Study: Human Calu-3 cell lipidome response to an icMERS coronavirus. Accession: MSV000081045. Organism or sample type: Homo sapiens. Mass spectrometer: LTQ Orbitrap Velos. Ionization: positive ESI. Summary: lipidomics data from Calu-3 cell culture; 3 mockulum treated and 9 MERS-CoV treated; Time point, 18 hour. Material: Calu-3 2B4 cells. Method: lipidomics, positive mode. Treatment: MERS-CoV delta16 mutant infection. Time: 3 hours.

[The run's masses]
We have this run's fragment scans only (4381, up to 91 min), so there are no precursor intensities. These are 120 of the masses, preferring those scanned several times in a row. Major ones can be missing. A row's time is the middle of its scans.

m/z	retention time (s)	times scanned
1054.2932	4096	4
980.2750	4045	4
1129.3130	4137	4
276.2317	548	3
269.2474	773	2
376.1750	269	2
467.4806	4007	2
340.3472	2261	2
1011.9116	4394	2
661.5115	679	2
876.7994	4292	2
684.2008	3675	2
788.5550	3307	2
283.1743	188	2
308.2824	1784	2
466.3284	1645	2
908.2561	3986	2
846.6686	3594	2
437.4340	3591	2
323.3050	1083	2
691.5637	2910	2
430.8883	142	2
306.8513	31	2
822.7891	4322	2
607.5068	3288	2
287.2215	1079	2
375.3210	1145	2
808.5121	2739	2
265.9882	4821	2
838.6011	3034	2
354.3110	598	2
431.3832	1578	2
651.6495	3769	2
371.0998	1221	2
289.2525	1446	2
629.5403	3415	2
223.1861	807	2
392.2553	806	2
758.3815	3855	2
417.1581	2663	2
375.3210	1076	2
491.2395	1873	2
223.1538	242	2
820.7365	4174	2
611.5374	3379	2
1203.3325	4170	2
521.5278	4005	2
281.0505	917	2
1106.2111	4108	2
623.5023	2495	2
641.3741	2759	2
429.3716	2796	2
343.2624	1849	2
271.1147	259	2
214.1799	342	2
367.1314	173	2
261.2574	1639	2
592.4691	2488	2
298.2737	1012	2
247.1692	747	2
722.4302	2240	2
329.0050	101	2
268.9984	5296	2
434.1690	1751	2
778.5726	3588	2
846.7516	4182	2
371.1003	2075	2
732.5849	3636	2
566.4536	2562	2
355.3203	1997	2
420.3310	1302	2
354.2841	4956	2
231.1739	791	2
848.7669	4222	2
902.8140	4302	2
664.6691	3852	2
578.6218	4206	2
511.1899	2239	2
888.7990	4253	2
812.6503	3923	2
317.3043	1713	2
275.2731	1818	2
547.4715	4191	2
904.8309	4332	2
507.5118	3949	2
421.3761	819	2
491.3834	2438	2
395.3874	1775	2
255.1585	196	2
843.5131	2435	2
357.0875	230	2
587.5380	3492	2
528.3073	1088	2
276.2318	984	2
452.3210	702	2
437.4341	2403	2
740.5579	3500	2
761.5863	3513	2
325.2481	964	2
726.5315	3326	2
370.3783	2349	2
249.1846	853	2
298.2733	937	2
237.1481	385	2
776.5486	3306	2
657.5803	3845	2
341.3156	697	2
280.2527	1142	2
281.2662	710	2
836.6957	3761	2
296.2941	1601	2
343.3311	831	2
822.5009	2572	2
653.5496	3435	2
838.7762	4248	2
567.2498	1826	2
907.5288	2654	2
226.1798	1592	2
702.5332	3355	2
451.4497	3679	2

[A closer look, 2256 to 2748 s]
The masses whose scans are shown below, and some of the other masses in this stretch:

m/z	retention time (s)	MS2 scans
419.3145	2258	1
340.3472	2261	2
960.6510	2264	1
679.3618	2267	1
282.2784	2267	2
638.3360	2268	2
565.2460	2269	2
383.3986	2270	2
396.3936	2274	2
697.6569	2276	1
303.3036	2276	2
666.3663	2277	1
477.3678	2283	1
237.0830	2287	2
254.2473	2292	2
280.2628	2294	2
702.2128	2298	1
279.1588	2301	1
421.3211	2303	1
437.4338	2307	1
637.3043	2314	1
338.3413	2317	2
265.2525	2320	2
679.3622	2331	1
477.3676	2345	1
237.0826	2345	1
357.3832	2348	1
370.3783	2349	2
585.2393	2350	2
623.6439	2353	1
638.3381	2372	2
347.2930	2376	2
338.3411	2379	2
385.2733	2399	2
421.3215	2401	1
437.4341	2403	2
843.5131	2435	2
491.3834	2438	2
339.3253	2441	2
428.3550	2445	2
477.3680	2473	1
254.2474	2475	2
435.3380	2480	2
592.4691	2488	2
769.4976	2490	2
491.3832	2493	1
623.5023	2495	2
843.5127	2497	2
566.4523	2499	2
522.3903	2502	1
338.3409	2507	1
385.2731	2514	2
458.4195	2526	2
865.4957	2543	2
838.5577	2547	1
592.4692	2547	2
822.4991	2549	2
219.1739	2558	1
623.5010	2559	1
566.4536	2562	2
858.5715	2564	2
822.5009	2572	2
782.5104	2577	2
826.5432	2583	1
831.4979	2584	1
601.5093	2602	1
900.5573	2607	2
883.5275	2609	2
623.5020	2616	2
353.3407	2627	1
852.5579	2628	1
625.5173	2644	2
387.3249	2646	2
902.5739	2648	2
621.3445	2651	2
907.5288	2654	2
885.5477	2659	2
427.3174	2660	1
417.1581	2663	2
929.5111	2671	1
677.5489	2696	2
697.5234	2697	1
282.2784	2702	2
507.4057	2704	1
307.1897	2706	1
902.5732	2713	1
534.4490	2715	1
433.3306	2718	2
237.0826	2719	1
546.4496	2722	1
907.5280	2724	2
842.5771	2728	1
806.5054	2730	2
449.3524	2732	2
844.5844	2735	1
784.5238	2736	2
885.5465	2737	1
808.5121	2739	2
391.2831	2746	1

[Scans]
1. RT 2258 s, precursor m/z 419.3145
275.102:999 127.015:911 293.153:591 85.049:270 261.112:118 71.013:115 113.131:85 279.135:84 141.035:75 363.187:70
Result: Composition C26H43O4+; not identified further. This scan alone may not settle the call. Much of the strong signal is not assigned to this ion.

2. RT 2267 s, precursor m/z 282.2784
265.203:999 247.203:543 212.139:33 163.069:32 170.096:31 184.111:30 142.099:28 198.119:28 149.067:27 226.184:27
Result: Composition C18H36NO+; not identified further. This scan alone may not settle the call. Much of the strong signal is not assigned to this ion.

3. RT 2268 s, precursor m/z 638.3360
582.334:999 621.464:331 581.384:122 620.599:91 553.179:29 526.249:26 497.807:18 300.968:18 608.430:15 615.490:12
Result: Tentative composition C33H54NO7P2+. This ion alone may not settle the call. Much of the strong signal is not assigned to this ion.

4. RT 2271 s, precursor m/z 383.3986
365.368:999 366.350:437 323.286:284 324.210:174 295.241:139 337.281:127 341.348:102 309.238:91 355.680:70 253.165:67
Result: Tentative composition C24H51N2O+. This scan alone may not settle the call.

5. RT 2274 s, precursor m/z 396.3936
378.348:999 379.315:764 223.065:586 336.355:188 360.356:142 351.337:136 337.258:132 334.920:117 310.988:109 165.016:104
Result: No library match. No confident formula. Precursor loses C2H7N to 351.337.

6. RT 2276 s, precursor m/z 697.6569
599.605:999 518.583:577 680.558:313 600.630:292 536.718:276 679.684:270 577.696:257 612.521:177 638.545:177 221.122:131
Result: Reads as inorganic or metal-containing ion. Confidence 0.65.

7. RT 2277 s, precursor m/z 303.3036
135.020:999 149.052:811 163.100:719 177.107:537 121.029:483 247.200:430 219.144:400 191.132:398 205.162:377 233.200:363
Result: Composition C22H39+; not identified further. This scan alone may not settle the call.

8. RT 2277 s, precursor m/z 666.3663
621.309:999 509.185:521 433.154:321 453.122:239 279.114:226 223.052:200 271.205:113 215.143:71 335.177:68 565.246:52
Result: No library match. Ranked ion formulas (unconfirmed): C35H58NO7P2+, score 0.35. Precursor loses C2H7N to 621.309.

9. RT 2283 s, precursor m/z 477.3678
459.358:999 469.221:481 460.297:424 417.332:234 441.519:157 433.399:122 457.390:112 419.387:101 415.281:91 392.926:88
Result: Tentative composition C28H49N2O4+.

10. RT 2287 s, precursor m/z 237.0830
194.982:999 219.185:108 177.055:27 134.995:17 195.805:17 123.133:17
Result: Reads as inorganic or metal-containing ion. This scan alone may not settle the call. Confidence 0.91.

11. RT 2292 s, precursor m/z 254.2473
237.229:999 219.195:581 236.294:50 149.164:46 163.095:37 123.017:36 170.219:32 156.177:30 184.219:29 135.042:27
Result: Composition C16H32NO+; not identified further. This scan alone may not settle the call. Much of the strong signal is not assigned to this ion.

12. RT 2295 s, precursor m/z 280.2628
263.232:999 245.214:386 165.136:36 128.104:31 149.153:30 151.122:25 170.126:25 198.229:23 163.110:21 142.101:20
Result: Composition C18H34NO+; not identified further. This scan alone may not settle the call. Much of the strong signal is not assigned to this ion.

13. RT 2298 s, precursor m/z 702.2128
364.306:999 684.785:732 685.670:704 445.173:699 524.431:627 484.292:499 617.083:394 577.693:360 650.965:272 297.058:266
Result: Reads as siloxane background ion. This scan alone may not settle the call. Confidence 0.93.

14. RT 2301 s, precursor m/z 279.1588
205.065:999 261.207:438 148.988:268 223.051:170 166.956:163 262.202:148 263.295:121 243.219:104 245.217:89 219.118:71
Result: Composition C16H23O4+; not identified further. This scan alone may not settle the call.

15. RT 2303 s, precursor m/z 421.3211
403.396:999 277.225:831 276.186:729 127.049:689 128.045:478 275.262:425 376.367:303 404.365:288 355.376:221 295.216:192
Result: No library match. No confident formula.

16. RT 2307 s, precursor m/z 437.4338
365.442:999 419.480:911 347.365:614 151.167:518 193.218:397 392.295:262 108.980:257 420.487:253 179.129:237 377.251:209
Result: Tentative composition C29H57O2+. This scan alone may not settle the call. Much of the strong signal is not assigned to this ion.

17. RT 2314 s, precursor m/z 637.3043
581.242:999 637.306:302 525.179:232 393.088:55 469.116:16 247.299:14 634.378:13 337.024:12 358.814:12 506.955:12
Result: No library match. Ranked ion formulas (unconfirmed): C29H49O15+, score 0.51. The first would be C29H48O15 as [M+H]+. Assuming C29H49O15+: peaks explained: 581.242 C25H41O15+, 525.179 C21H33O15+, 393.088 C11H21O15+. Precursor loses C4H8 to 581.242.

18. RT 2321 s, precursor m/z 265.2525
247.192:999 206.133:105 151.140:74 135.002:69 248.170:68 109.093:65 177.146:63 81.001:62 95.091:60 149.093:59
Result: Composition C18H33O+; not identified further. This scan alone may not settle the call. Much of the strong signal is not assigned to this ion.

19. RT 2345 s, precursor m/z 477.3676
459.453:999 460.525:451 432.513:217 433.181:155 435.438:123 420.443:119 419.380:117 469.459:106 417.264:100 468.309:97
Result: Tentative composition C28H49N2O4+. This scan alone may not settle the call.

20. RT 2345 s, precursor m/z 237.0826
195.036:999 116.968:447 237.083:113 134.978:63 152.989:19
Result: Reads as inorganic or metal-containing ion. Confidence 0.93.

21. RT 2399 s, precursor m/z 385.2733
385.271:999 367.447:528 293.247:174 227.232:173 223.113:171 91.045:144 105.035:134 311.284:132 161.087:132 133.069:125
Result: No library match. No confident formula.

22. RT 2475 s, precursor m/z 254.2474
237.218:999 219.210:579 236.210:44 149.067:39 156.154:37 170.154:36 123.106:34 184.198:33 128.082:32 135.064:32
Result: Composition C16H32NO+; not identified further. This scan alone may not settle the call.

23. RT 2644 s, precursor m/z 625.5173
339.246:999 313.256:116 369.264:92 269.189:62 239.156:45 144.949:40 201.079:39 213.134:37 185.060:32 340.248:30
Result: Composition C41H69O4+; not identified further. This scan alone may not settle the call. Much of the strong signal is not assigned to this ion.

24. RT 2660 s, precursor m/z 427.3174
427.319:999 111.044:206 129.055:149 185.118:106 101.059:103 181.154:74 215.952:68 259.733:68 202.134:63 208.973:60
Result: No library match. No confident formula. Low-mass fragments fit 129.055 C6H9O3+, 111.044 C6H7O2+, 101.059 C5H9O2+.

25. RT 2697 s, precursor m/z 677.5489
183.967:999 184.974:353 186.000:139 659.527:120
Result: Reads as inorganic or metal-containing ion. Confidence 0.80.

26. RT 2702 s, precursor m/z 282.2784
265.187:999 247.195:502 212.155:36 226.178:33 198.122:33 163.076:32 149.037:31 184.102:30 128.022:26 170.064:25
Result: Tentative composition C18H36NO+. Much of the strong signal is not assigned to this ion.

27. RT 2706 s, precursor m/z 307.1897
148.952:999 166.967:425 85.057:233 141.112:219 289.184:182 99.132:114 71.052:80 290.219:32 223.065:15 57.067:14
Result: Composition C18H27O4+; not identified further. This scan alone may not settle the call. Much of the strong signal is not assigned to this ion.

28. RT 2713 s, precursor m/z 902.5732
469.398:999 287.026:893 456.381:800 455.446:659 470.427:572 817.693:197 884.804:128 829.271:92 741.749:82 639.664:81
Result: Tentative composition C47H85NO13P+. This ion alone may not settle the call. Confidence 0.68.
Peak formulas, by exact mass: 455.446 C29H59O3+; 456.381 C30H50NO2+

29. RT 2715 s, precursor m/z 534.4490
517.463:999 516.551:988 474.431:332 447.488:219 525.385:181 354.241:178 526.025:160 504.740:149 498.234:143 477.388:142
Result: Tentative composition C33H60NO4+. This scan alone may not settle the call. Much of the strong signal is not assigned to this ion.

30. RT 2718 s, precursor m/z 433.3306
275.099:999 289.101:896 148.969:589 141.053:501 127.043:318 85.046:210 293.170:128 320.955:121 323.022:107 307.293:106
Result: Tentative composition C27H45O4+. This scan alone may not settle the call. Much of the strong signal is not assigned to this ion.

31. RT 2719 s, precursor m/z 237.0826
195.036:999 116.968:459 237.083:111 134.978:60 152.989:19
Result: Reads as inorganic or metal-containing ion. Confidence 0.93.

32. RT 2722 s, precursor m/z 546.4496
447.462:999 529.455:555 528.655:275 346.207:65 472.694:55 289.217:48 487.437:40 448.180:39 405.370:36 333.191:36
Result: Tentative composition C34H60NO4+. This scan alone may not settle the call. Much of the strong signal is not assigned to this ion.

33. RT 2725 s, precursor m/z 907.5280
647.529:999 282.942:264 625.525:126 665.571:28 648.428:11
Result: Ion C47H81NaO13P+, likely [M+Na]+ of C47H81O13P; structure open. Confidence 0.91. Likely class: Glycerophospholipids. This scan alone may not settle the call.

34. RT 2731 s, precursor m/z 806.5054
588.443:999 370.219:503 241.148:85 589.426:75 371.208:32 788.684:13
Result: Ion C48H69N3NaO6+, likely [M+Na]+ of C48H69N3O6; structure open. This scan alone may not settle the call. Confidence 0.75.
Peak formulas, by exact mass: 370.219 C17H33NNaO6+; 589.426 C39H57O4+

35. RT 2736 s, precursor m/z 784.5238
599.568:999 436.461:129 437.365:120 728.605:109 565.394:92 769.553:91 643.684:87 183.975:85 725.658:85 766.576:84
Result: Tentative composition C48H70N3O6+. This ion alone may not settle the call. Much of the strong signal is not assigned to this ion.

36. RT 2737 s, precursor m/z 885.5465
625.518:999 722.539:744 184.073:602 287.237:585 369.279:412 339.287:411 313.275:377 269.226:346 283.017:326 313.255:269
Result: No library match. No confident formula.

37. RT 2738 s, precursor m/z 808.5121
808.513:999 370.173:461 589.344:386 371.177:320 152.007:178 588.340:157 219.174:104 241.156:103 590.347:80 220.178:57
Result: Tentative composition C48H69N3NaO6+. The selected precursor is its M+2 isotope peak. Confidence 0.64.

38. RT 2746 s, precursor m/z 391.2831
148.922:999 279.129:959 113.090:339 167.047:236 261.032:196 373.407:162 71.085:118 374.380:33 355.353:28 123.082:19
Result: Tentative composition C24H39O4+. Much of the strong signal is not assigned to this ion.

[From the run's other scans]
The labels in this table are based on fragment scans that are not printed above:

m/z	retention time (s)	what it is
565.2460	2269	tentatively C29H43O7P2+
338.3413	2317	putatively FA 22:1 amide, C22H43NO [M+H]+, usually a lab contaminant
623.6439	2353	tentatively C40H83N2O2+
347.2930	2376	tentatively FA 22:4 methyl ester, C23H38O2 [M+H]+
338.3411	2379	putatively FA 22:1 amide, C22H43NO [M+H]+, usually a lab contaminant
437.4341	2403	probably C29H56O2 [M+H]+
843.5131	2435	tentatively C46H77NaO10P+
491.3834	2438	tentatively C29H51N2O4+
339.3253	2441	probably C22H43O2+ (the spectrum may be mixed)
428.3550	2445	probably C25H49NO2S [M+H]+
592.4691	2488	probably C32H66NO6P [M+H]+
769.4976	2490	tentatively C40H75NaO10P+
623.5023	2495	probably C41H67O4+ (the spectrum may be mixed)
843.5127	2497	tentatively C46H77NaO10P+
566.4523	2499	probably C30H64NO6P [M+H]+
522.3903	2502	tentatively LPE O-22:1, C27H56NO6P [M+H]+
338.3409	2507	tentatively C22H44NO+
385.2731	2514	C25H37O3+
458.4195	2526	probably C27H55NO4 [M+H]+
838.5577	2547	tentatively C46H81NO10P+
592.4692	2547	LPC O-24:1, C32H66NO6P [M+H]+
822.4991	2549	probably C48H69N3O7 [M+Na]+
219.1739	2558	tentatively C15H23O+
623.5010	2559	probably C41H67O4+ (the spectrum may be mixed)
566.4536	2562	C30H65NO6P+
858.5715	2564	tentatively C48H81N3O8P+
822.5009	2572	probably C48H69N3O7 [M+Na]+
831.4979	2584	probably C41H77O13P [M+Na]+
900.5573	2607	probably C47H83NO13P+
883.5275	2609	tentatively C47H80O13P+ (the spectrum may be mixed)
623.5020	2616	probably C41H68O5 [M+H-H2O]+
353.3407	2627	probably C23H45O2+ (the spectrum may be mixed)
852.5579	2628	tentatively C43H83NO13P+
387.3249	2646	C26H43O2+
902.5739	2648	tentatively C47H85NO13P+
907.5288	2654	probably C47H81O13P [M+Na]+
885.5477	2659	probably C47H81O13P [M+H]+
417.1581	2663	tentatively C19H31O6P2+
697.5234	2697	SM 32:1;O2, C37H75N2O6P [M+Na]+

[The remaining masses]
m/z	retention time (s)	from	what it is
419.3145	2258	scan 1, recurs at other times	probably C26H43O4+ (the spectrum may be mixed) (perhaps background, or a peak's tail)
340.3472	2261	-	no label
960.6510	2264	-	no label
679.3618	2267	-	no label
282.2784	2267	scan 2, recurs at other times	probably C18H36NO+ (the spectrum may be mixed) (perhaps background, or a peak's tail)
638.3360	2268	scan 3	tentatively C33H54NO7P2+ (the spectrum may be mixed)
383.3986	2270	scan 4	tentatively C24H51N2O+
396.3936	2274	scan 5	no label
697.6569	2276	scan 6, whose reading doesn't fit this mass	no label
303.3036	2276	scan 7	probably C22H39+
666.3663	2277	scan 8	no label
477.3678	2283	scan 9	tentatively C28H49N2O4+
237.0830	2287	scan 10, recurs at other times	probably an inorganic or metal-containing ion (perhaps background, or a peak's tail)
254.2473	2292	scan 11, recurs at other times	probably C16H32NO+ (the spectrum may be mixed) (perhaps background, or a peak's tail)
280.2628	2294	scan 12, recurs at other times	probably C18H34NO+ (the spectrum may be mixed) (perhaps background, or a peak's tail)
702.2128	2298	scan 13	probably a siloxane background ion
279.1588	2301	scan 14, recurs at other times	probably C16H23O4+ (perhaps background, or a peak's tail)
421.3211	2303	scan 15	no label
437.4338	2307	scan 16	tentatively C29H57O2+ (the spectrum may be mixed)
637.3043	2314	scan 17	no label
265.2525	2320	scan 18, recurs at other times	probably C18H33O+ (the spectrum may be mixed) (perhaps background, or a peak's tail)
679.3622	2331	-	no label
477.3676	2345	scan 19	tentatively C28H49N2O4+
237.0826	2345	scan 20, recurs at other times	probably an inorganic or metal-containing ion (perhaps background, or a peak's tail)
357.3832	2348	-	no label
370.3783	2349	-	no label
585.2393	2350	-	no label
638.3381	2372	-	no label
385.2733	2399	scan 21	no label
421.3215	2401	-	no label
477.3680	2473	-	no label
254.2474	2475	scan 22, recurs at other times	probably C16H32NO+ (perhaps background, or a peak's tail)
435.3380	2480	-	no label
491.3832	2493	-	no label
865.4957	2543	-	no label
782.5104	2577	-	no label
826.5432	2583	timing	probably [M+NH4]+ of the molecule that gives 831.4979 (C41H77O13P)
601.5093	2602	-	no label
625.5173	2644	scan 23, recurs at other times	probably C41H69O4+ (the spectrum may be mixed) (perhaps background, or a peak's tail)
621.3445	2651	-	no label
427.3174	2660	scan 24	no label
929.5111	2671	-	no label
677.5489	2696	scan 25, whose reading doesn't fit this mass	no label
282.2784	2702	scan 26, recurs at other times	tentatively C18H36NO+ (the spectrum may be mixed) (perhaps background, or a peak's tail)
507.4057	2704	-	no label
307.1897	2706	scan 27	probably C18H27O4+ (the spectrum may be mixed)
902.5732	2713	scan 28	tentatively C47H85NO13P+
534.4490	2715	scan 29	tentatively C33H60NO4+ (the spectrum may be mixed)
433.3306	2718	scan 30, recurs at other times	tentatively C27H45O4+ (the spectrum may be mixed) (perhaps background, or a peak's tail)
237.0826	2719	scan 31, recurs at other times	probably an inorganic or metal-containing ion (perhaps background, or a peak's tail)
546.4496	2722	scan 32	tentatively C34H60NO4+ (the spectrum may be mixed)
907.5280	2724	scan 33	probably C47H81O13P [M+Na]+
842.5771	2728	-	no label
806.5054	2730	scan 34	probably C48H69N3O6 [M+Na]+
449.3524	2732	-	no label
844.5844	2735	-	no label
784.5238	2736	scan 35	tentatively C48H70N3O6+ (the spectrum may be mixed)
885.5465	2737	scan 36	no label
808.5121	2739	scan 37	perhaps an isotope peak of C48H69N3NaO6+
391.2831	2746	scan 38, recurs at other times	tentatively C24H39O4+ (the spectrum may be mixed) (perhaps background, or a peak's tail)

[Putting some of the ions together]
- At 2584 s, 2 masses probably come from one molecule, C41H77O13P: 831.4979 [M+Na]+ and 826.5432 [M+NH4]+.